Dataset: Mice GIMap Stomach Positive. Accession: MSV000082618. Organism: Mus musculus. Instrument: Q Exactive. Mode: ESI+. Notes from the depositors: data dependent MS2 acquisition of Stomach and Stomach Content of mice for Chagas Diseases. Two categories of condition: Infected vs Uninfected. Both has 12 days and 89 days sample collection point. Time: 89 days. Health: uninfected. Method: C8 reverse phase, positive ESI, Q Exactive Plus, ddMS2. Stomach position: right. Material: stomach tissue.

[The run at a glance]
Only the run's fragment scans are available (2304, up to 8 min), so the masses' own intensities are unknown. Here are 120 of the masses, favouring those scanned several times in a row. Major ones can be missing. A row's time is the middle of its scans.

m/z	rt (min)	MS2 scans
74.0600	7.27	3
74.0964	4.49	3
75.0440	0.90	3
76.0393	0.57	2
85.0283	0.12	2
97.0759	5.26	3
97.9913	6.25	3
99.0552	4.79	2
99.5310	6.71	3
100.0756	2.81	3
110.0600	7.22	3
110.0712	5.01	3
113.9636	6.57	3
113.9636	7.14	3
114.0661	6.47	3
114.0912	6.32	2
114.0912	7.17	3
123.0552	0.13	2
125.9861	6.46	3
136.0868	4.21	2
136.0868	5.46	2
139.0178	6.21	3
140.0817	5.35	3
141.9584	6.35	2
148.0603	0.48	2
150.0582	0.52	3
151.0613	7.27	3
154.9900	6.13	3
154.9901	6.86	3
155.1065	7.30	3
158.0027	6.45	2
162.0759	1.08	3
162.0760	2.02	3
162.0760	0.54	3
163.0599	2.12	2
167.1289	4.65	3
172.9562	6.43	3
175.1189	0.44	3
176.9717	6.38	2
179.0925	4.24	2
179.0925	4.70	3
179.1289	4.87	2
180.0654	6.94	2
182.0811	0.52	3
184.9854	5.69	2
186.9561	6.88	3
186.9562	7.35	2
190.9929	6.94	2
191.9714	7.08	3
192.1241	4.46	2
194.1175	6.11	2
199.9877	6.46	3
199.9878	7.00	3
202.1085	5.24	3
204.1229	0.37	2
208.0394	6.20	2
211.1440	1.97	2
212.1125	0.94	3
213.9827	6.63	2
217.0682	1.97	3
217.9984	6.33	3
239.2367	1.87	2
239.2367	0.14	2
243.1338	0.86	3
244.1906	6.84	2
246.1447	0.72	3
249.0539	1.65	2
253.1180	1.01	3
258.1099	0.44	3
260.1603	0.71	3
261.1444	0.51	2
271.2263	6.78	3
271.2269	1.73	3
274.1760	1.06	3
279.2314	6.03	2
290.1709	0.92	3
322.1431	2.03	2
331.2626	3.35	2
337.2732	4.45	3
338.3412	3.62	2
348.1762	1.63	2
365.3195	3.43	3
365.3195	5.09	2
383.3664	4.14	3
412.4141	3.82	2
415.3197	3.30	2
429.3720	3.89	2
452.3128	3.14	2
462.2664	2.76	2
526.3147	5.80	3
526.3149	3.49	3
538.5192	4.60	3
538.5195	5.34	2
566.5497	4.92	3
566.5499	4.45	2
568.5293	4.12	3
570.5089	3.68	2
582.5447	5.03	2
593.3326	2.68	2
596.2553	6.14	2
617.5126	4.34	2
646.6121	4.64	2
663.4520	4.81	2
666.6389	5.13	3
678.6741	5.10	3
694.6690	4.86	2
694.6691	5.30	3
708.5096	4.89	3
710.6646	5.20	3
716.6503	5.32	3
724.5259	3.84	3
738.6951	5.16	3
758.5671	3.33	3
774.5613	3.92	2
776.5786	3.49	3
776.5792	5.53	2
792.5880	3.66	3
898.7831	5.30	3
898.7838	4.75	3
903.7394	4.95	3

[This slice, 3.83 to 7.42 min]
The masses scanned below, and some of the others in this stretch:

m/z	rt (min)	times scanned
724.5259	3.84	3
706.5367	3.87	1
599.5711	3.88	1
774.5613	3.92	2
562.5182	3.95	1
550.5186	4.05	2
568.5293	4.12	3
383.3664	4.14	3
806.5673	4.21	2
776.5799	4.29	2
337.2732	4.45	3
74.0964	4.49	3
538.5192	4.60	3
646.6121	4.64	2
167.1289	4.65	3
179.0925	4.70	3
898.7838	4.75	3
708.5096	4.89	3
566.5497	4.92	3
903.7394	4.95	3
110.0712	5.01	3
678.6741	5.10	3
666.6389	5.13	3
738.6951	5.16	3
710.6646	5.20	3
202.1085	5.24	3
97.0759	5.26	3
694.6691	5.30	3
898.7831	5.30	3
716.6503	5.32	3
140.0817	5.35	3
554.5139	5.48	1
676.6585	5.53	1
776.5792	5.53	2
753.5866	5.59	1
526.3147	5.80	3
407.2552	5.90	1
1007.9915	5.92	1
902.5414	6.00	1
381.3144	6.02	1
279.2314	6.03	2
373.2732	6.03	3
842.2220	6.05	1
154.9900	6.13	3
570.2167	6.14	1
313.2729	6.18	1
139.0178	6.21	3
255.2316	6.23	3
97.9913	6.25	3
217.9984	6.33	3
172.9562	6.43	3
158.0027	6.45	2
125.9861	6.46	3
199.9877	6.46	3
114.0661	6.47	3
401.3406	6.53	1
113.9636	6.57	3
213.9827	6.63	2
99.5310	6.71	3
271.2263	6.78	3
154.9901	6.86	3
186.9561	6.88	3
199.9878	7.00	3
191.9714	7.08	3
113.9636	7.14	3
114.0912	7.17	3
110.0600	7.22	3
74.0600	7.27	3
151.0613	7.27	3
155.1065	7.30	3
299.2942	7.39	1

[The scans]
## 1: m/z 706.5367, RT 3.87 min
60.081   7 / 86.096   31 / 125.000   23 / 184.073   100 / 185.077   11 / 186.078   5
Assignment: Level 3: PC 30:0 | C38H76NO8P | [M+H]+. Only the total of carbons and double bonds is known.
Peak formulas, by exact mass: 184.073 C5H15NO4P+; 125.000 C2H6O4P+; 86.096 C5H12N+; 60.081 C3H10N+

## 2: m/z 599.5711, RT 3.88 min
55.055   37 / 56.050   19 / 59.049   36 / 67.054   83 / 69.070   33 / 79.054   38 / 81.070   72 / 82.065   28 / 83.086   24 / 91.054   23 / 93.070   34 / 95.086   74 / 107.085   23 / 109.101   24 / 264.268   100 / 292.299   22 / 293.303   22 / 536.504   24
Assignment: Likely formula C36H71NO4 ([M+NH4]+, ion C36H75N2O4+). Estimated probability 0.93.
Peak formulas, by exact mass: 536.504 C34H66NO3+; 292.299 C20H38N+; 264.268 C18H34N+; 109.101 C8H13+; 107.085 C8H11+; 95.086 C7H11+; 93.070 C7H9+; 91.054 C7H7+; 83.086 C6H11+; 82.065 C5H8N+; 81.070 C6H9+; 79.054 C6H7+; 69.070 C5H9+; 67.054 C5H7+; 59.049 C3H7O+; 56.050 C3H6N+; 55.055 C4H7+

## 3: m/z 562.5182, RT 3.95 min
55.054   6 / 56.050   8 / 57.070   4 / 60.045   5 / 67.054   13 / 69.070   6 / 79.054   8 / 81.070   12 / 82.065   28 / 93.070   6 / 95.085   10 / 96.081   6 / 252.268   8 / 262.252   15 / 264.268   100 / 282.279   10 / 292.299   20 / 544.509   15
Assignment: Lipid: Cer 18:1;O2/18:2 (C36H67NO3, [M+H]+).
Peak formulas, by exact mass: 544.509 C36H66NO2+ (H2O lost); 292.299 C20H38N+; 282.279 C18H36NO+; 264.268 C18H34N+; 262.252 C18H32N+; 252.268 C17H34N+; 96.081 C6H10N+; 95.085 C7H11+; 93.070 C7H9+; 82.065 C5H8N+; 81.070 C6H9+; 79.054 C6H7+; 69.070 C5H9+; 67.054 C5H7+; 60.045 C2H6NO+; 57.070 C4H9+; 56.050 C3H6N+; 55.054 C4H7+

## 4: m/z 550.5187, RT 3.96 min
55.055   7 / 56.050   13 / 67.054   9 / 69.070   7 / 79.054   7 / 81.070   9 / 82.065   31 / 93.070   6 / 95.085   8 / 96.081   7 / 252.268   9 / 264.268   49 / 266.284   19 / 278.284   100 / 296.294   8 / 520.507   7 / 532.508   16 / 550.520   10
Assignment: ceramide; Cer 35:2;O2; C35H67NO3; [M+H]+.
Peak formulas, by exact mass: 550.520 C35H68NO3+ precursor; 532.508 C35H66NO2+ (H2O lost); 520.507 C34H66NO2+ (CH2O lost); 296.294 C19H38NO+; 278.284 C19H36N+; 266.284 C18H36N+; 264.268 C18H34N+; 252.268 C17H34N+; 96.081 C6H10N+; 95.085 C7H11+; 93.070 C7H9+; 82.065 C5H8N+; 81.070 C6H9+; 79.054 C6H7+; 69.070 C5H9+; 67.054 C5H7+; 56.050 C3H6N+; 55.055 C4H7+

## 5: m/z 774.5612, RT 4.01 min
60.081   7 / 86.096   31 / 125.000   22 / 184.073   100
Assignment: The ion is C42H81NO9P+. Estimated probability 0.95. Class: Glycerophospholipids.
Peak formulas, by exact mass: 184.073 C5H15NO4P+; 125.000 C2H6O4P+; 86.096 C5H12N+; 60.081 C3H10N+

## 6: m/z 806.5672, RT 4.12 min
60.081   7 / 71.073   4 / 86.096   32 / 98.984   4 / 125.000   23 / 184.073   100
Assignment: phosphatidylcholine; PC 38:6; C46H80NO8P; [M+H]+.
Peak formulas, by exact mass: 184.073 C5H15NO4P+; 125.000 C2H6O4P+; 98.984 H4O4P+; 86.096 C5H12N+; 60.081 C3H10N+

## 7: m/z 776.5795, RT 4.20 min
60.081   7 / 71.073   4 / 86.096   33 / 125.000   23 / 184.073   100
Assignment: Likely formula C42H82NO9P ([M+H]+, ion C42H83NO9P+). Estimated probability 0.85. Class: Glycerophospholipids.
Peak formulas, by exact mass: 184.073 C5H15NO4P+; 125.000 C2H6O4P+; 86.096 C5H12N+; 60.081 C3H10N+

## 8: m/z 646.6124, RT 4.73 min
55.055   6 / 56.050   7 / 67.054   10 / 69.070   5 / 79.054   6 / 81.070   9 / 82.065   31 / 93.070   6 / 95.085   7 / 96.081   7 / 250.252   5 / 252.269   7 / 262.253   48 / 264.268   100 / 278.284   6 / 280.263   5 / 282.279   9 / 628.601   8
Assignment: ceramide; Cer 42:3;O2; C42H79NO3; [M+H]+.
Peak formulas, by exact mass: 628.601 C42H78NO2+ (H2O lost); 282.279 C18H36NO+; 280.263 C18H34NO+; 278.284 C19H36N+; 264.268 C18H34N+; 262.253 C18H32N+; 252.269 C17H34N+; 250.252 C17H32N+; 96.081 C6H10N+; 95.085 C7H11+; 93.070 C7H9+; 82.065 C5H8N+; 81.070 C6H9+; 79.054 C6H7+; 69.070 C5H9+; 67.054 C5H7+; 56.050 C3H6N+; 55.055 C4H7+

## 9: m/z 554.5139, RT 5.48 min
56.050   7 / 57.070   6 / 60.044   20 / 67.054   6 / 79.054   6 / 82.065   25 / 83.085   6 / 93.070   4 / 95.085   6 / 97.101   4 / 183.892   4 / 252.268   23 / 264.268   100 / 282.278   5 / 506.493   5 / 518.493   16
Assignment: The ion is C34H68NO4+. Estimated probability 1.00. Class: Sphingolipids.
Peak formulas, by exact mass: 518.493 C34H64NO2+ (2 H2O lost); 506.493 C33H64NO2+ (CH4O2 lost); 282.278 C18H36NO+; 264.268 C18H34N+; 252.268 C17H34N+; 97.101 C7H13+; 95.085 C7H11+; 93.070 C7H9+; 83.085 C6H11+; 82.065 C5H8N+; 79.054 C6H7+; 67.054 C5H7+; 60.044 C2H6NO+; 57.070 C4H9+; 56.050 C3H6N+

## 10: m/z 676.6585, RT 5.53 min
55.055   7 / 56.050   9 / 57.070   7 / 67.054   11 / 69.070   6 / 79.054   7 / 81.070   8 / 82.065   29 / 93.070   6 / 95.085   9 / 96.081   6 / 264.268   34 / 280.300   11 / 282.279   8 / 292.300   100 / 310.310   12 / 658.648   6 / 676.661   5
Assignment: Lipid: Cer 44:2;O2 (C44H85NO3, [M+H]+).
Peak formulas, by exact mass: 676.661 C44H86NO3+ precursor; 658.648 C44H84NO2+ (H2O lost); 310.310 C20H40NO+; 292.300 C20H38N+; 282.279 C18H36NO+; 280.300 C19H38N+; 264.268 C18H34N+; 96.081 C6H10N+; 95.085 C7H11+; 93.070 C7H9+; 82.065 C5H8N+; 81.070 C6H9+; 79.054 C6H7+; 69.070 C5H9+; 67.054 C5H7+; 57.070 C4H9+; 56.050 C3H6N+; 55.055 C4H7+

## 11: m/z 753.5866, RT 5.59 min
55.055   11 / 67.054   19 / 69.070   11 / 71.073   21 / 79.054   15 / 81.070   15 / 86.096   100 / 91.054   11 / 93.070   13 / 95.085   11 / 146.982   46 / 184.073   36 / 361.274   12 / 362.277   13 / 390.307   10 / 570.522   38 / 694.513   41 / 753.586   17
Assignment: The ion is C41H83N2NaO6P+. Estimated probability 0.99. Class: Sphingolipids.
Peak formulas, by exact mass: 753.586 C41H83N2NaO6P+ precursor; 694.513 C38H74NNaO6P+ (C3H9N lost); 146.982 C2H5NaO4P+; 95.085 C7H11+; 93.070 C7H9+; 91.054 C7H7+; 86.096 C5H12N+; 81.070 C6H9+; 79.054 C6H7+; 69.070 C5H9+; 67.054 C5H7+; 55.055 C4H7+

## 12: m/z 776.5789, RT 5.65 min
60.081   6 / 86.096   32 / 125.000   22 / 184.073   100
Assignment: Likely formula C42H82NO9P ([M+H]+, ion C42H83NO9P+). Estimated probability 0.85. Class: Glycerophospholipids.
Peak formulas, by exact mass: 184.073 C5H15NO4P+; 125.000 C2H6O4P+; 86.096 C5H12N+; 60.081 C3H10N+

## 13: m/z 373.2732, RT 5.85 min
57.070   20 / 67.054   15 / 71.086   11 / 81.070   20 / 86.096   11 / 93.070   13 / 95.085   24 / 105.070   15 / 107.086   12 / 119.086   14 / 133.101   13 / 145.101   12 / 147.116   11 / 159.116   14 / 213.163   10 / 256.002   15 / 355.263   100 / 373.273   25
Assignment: Level 4: C24H37O3+.
Peak formulas, by exact mass: 373.273 C24H37O3+ precursor; 355.263 C24H35O2+ (H2O lost); 213.163 C16H21+; 159.116 C12H15+; 147.116 C11H15+; 145.101 C11H13+; 133.101 C10H13+; 119.086 C9H11+; 107.086 C8H11+; 105.070 C8H9+; 95.085 C7H11+; 93.070 C7H9+; 81.070 C6H9+; 71.086 C5H11+; 67.054 C5H7+; 57.070 C4H9+

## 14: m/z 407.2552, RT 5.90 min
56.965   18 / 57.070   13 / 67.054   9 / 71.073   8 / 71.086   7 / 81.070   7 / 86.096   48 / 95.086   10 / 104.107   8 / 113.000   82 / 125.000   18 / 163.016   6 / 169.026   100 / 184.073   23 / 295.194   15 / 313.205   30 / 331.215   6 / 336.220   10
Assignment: Small ions: 104.107 C5H14NO+, 95.086 C7H11+, 86.096 C5H12N+, 81.070 C6H9+, 71.086 C5H11+, 67.054 C5H7+, 57.070 C4H9+. Formula: undetermined. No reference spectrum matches.

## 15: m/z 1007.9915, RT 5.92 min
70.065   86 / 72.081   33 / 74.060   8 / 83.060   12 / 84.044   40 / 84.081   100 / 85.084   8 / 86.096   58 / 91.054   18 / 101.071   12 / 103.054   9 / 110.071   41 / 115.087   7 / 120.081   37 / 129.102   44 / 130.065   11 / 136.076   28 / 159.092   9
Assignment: Small ions: 159.092 C10H11N2+, 136.076 C8H10NO+, 130.065 C9H8N+, 129.102 C6H13N2O+, 120.081 C8H10N+, 115.087 C5H11N2O+, 110.071 C5H8N3+, 103.054 C8H7+, 101.071 C4H9N2O+, 91.054 C7H7+, 86.096 C5H12N+, 84.081 C5H10N+, 84.044 C4H6NO+, 83.060 C4H7N2+, 74.060 C3H8NO+, 72.081 C4H10N+, 70.065 C4H8N+. Formula: undetermined. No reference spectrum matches.

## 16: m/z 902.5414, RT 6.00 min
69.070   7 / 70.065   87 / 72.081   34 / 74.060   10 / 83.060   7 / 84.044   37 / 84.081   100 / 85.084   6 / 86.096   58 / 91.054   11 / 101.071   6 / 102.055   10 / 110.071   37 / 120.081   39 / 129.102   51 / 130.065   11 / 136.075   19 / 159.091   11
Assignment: Small ions: 159.091 C10H11N2+, 136.075 C8H10NO+, 130.065 C9H8N+, 129.102 C6H13N2O+, 120.081 C8H10N+, 110.071 C5H8N3+, 102.055 C4H8NO2+, 101.071 C4H9N2O+, 91.054 C7H7+, 86.096 C5H12N+, 84.081 C5H10N+, 84.044 C4H6NO+, 83.060 C4H7N2+, 74.060 C3H8NO+, 72.081 C4H10N+, 70.065 C4H8N+, 69.070 C5H9+. Formula: undetermined. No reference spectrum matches.

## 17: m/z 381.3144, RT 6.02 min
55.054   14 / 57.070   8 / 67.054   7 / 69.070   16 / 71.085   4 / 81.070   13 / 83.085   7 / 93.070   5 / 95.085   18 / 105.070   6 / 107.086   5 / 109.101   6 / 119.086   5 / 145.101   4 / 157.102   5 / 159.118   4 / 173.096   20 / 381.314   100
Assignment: Formula only (level 4): ion C27H41O+; adduct uncertain.
Peak formulas, by exact mass: 381.314 C27H41O+ precursor; 173.096 C12H13O+; 159.118 C12H15+; 157.102 C12H13+; 145.101 C11H13+; 119.086 C9H11+; 109.101 C8H13+; 107.086 C8H11+; 105.070 C8H9+; 95.085 C7H11+; 93.070 C7H9+; 83.085 C6H11+; 81.070 C6H9+; 71.085 C5H11+; 69.070 C5H9+; 67.054 C5H7+; 57.070 C4H9+; 55.054 C4H7+

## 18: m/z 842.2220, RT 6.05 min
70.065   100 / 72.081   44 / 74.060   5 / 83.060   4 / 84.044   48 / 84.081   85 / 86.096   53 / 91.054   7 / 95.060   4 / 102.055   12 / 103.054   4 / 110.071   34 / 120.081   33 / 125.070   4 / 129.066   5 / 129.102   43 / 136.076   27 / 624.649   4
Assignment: Small ions: 136.076 C8H10NO+, 129.102 C6H13N2O+, 120.081 C8H10N+, 110.071 C5H8N3+, 102.055 C4H8NO2+, 91.054 C7H7+, 86.096 C5H12N+, 84.081 C5H10N+, 84.044 C4H6NO+, 74.060 C3H8NO+, 72.081 C4H10N+, 70.065 C4H8N+. Formula: undetermined. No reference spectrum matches.

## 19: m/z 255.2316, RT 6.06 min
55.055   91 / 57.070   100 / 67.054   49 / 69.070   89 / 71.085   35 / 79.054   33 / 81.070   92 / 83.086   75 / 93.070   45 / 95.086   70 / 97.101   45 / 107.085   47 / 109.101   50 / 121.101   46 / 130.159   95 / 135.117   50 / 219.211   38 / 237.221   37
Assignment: [M+H]+ of FA 16:1, C16H30O2; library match, given at the level the spectrum supports. Compound class: fatty acid.
Peak formulas, by exact mass: 237.221 C16H29O+ (H2O lost); 135.117 C10H15+; 121.101 C9H13+; 109.101 C8H13+; 107.085 C8H11+; 97.101 C7H13+; 95.086 C7H11+; 93.070 C7H9+; 83.086 C6H11+; 81.070 C6H9+; 79.054 C6H7+; 71.085 C5H11+; 69.070 C5H9+; 67.054 C5H7+; 57.070 C4H9+; 55.055 C4H7+

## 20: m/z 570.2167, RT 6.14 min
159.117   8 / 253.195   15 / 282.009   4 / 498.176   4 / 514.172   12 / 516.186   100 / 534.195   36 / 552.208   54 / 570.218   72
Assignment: The ion is best explained as C26H36NO13+.
Peak formulas, by exact mass: 570.218 C26H36NO13+ precursor; 552.208 C26H34NO12+ (H2O lost); 534.195 C26H32NO11+ (2 H2O lost); 516.186 C26H30NO10+ (3 H2O lost); 498.176 C26H28NO9+; 282.009 C7H8NO11+; 253.195 C19H25+; 159.117 C12H15+

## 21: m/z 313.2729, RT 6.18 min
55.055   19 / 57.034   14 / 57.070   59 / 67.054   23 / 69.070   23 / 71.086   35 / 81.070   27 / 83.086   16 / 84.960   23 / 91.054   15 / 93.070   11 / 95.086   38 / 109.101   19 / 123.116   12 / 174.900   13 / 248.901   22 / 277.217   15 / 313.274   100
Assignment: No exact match. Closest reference: MG 12:0 ([M+H-H2O]+ 257.2111), shifted by +56.0626 (+C4H8). Ion formula C19H37O3+. The link is tentative.
Peak formulas, by exact mass: 313.274 C19H37O3+ precursor; 123.116 C9H15+; 109.101 C8H13+; 95.086 C7H11+; 93.070 C7H9+; 91.054 C7H7+; 83.086 C6H11+; 81.070 C6H9+; 71.086 C5H11+; 69.070 C5H9+; 67.054 C5H7+; 57.070 C4H9+; 57.034 C3H5O+; 55.055 C4H7+

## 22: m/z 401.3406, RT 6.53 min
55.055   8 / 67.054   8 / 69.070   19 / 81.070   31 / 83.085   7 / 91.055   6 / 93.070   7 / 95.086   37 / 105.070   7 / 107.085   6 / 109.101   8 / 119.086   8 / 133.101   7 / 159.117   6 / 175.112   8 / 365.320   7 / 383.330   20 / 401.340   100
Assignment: Tentatively 7-Oxocholesterol, CC(C)CCCC(C)C1CCC2C3C(=O)C=C4CC(O)CCC4(C)C3CCC12C or a related isomer (C27H44O2, [M+H]+). Estimated probability 0.61. Class: Steroids and steroid derivatives.
Peak formulas, by exact mass: 401.340 C27H45O2+ precursor; 383.330 C27H43O+ (H2O lost); 365.320 C27H41+ (2 H2O lost); 175.112 C12H15O+; 159.117 C12H15+; 133.101 C10H13+; 119.086 C9H11+; 109.101 C8H13+; 107.085 C8H11+; 105.070 C8H9+; 95.086 C7H11+; 93.070 C7H9+; 91.055 C7H7+; 83.085 C6H11+; 81.070 C6H9+; 69.070 C5H9+; 67.054 C5H7+; 55.055 C4H7+

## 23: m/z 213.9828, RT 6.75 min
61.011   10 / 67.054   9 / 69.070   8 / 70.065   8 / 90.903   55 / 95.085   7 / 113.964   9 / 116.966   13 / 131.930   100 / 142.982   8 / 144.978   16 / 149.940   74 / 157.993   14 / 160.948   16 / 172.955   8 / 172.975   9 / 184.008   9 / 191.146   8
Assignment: Reads as inorganic or metal-containing ion. Estimated probability 0.80.

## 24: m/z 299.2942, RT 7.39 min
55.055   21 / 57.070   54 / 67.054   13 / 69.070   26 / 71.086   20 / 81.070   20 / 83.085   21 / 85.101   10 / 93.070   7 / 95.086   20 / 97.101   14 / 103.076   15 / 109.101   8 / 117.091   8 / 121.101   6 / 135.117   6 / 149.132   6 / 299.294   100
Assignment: Likely formula C19H38O2 ([M+H]+, ion C19H39O2+). Estimated probability 0.96. Class: Fatty Acyls.
Peak formulas, by exact mass: 299.294 C19H39O2+ precursor; 149.132 C11H17+; 135.117 C10H15+; 121.101 C9H13+; 117.091 C6H13O2+; 109.101 C8H13+; 103.076 C5H11O2+; 97.101 C7H13+; 95.086 C7H11+; 93.070 C7H9+; 85.101 C6H13+; 83.085 C6H11+; 81.070 C6H9+; 71.086 C5H11+; 69.070 C5H9+; 67.054 C5H7+; 57.070 C4H9+; 55.055 C4H7+

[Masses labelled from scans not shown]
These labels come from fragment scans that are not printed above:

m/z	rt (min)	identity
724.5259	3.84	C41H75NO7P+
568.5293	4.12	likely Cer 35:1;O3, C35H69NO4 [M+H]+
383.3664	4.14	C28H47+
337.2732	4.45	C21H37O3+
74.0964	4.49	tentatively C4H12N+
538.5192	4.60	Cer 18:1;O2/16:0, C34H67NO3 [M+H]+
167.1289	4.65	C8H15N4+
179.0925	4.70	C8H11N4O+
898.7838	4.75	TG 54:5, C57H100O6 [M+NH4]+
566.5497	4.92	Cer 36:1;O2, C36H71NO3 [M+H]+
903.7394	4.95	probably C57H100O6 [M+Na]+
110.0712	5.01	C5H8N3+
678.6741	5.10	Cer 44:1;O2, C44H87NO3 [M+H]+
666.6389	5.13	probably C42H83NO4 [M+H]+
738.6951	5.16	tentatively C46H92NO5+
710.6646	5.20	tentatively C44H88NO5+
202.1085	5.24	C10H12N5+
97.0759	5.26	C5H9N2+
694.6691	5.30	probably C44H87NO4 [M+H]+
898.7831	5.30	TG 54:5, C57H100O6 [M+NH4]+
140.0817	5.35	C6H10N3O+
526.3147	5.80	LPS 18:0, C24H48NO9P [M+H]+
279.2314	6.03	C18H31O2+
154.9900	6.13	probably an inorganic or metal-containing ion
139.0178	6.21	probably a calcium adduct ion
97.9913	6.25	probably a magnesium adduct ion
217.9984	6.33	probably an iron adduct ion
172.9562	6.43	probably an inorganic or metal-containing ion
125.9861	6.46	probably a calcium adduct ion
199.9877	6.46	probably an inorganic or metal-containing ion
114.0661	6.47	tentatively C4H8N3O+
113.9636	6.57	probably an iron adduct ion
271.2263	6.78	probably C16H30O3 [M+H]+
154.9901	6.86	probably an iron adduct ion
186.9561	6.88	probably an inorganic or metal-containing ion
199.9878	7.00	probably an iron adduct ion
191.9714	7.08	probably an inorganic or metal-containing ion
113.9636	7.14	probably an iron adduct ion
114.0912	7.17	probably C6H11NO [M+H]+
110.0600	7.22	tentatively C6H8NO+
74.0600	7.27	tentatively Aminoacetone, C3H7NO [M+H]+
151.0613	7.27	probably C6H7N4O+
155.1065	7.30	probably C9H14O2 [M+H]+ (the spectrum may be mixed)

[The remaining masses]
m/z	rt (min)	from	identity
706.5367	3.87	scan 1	PC 30:0, C38H76NO8P [M+H]+
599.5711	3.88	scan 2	probably C36H71NO4 [M+NH4]+
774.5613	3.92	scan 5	C42H81NO9P+
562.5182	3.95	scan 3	Cer 18:1;O2/18:2, C36H67NO3 [M+H]+
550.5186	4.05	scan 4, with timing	Cer 35:2;O2, C35H67NO3 [M+H]+, though it may just be [M+H-H2O]+ of the molecule that gives 568.5293 (likely Cer 35:1;O3)
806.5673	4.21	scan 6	PC 38:6, C46H80NO8P [M+H]+
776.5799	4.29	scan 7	probably C42H82NO9P [M+H]+
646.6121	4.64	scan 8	Cer 42:3;O2, C42H79NO3 [M+H]+
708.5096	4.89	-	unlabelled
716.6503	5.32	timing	probably [M+Na]+ of the molecule that gives 694.6691 (C44H87NO4)
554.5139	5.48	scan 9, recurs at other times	C34H68NO4+ (perhaps background, or a peak's tail)
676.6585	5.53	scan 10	Cer 44:2;O2, C44H85NO3 [M+H]+
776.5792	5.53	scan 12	probably C42H82NO9P [M+H]+
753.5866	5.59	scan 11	C41H83N2NaO6P+
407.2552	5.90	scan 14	unlabelled
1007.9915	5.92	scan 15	unlabelled
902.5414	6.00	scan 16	unlabelled
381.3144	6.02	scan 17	C27H41O+
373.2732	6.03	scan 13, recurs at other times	C24H37O3+ (perhaps background, or a peak's tail)
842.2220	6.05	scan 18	unlabelled
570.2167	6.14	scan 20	C26H36NO13+
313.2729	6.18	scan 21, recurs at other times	C19H37O3+ (perhaps background, or a peak's tail)
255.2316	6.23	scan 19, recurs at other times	putatively FA 16:1, C16H30O2 [M+H]+ (perhaps background, or a peak's tail)
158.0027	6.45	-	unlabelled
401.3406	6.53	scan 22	tentatively 7-Oxocholesterol or an isomer, C27H44O2 [M+H]+
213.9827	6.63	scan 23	probably an inorganic or metal-containing ion
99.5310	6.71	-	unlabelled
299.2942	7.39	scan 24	probably C19H38O2 [M+H]+

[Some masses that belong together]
- At 5.30 min, 2 masses probably come from one molecule, C44H87NO4: 694.6691 [M+H]+ and 716.6503 [M+Na]+.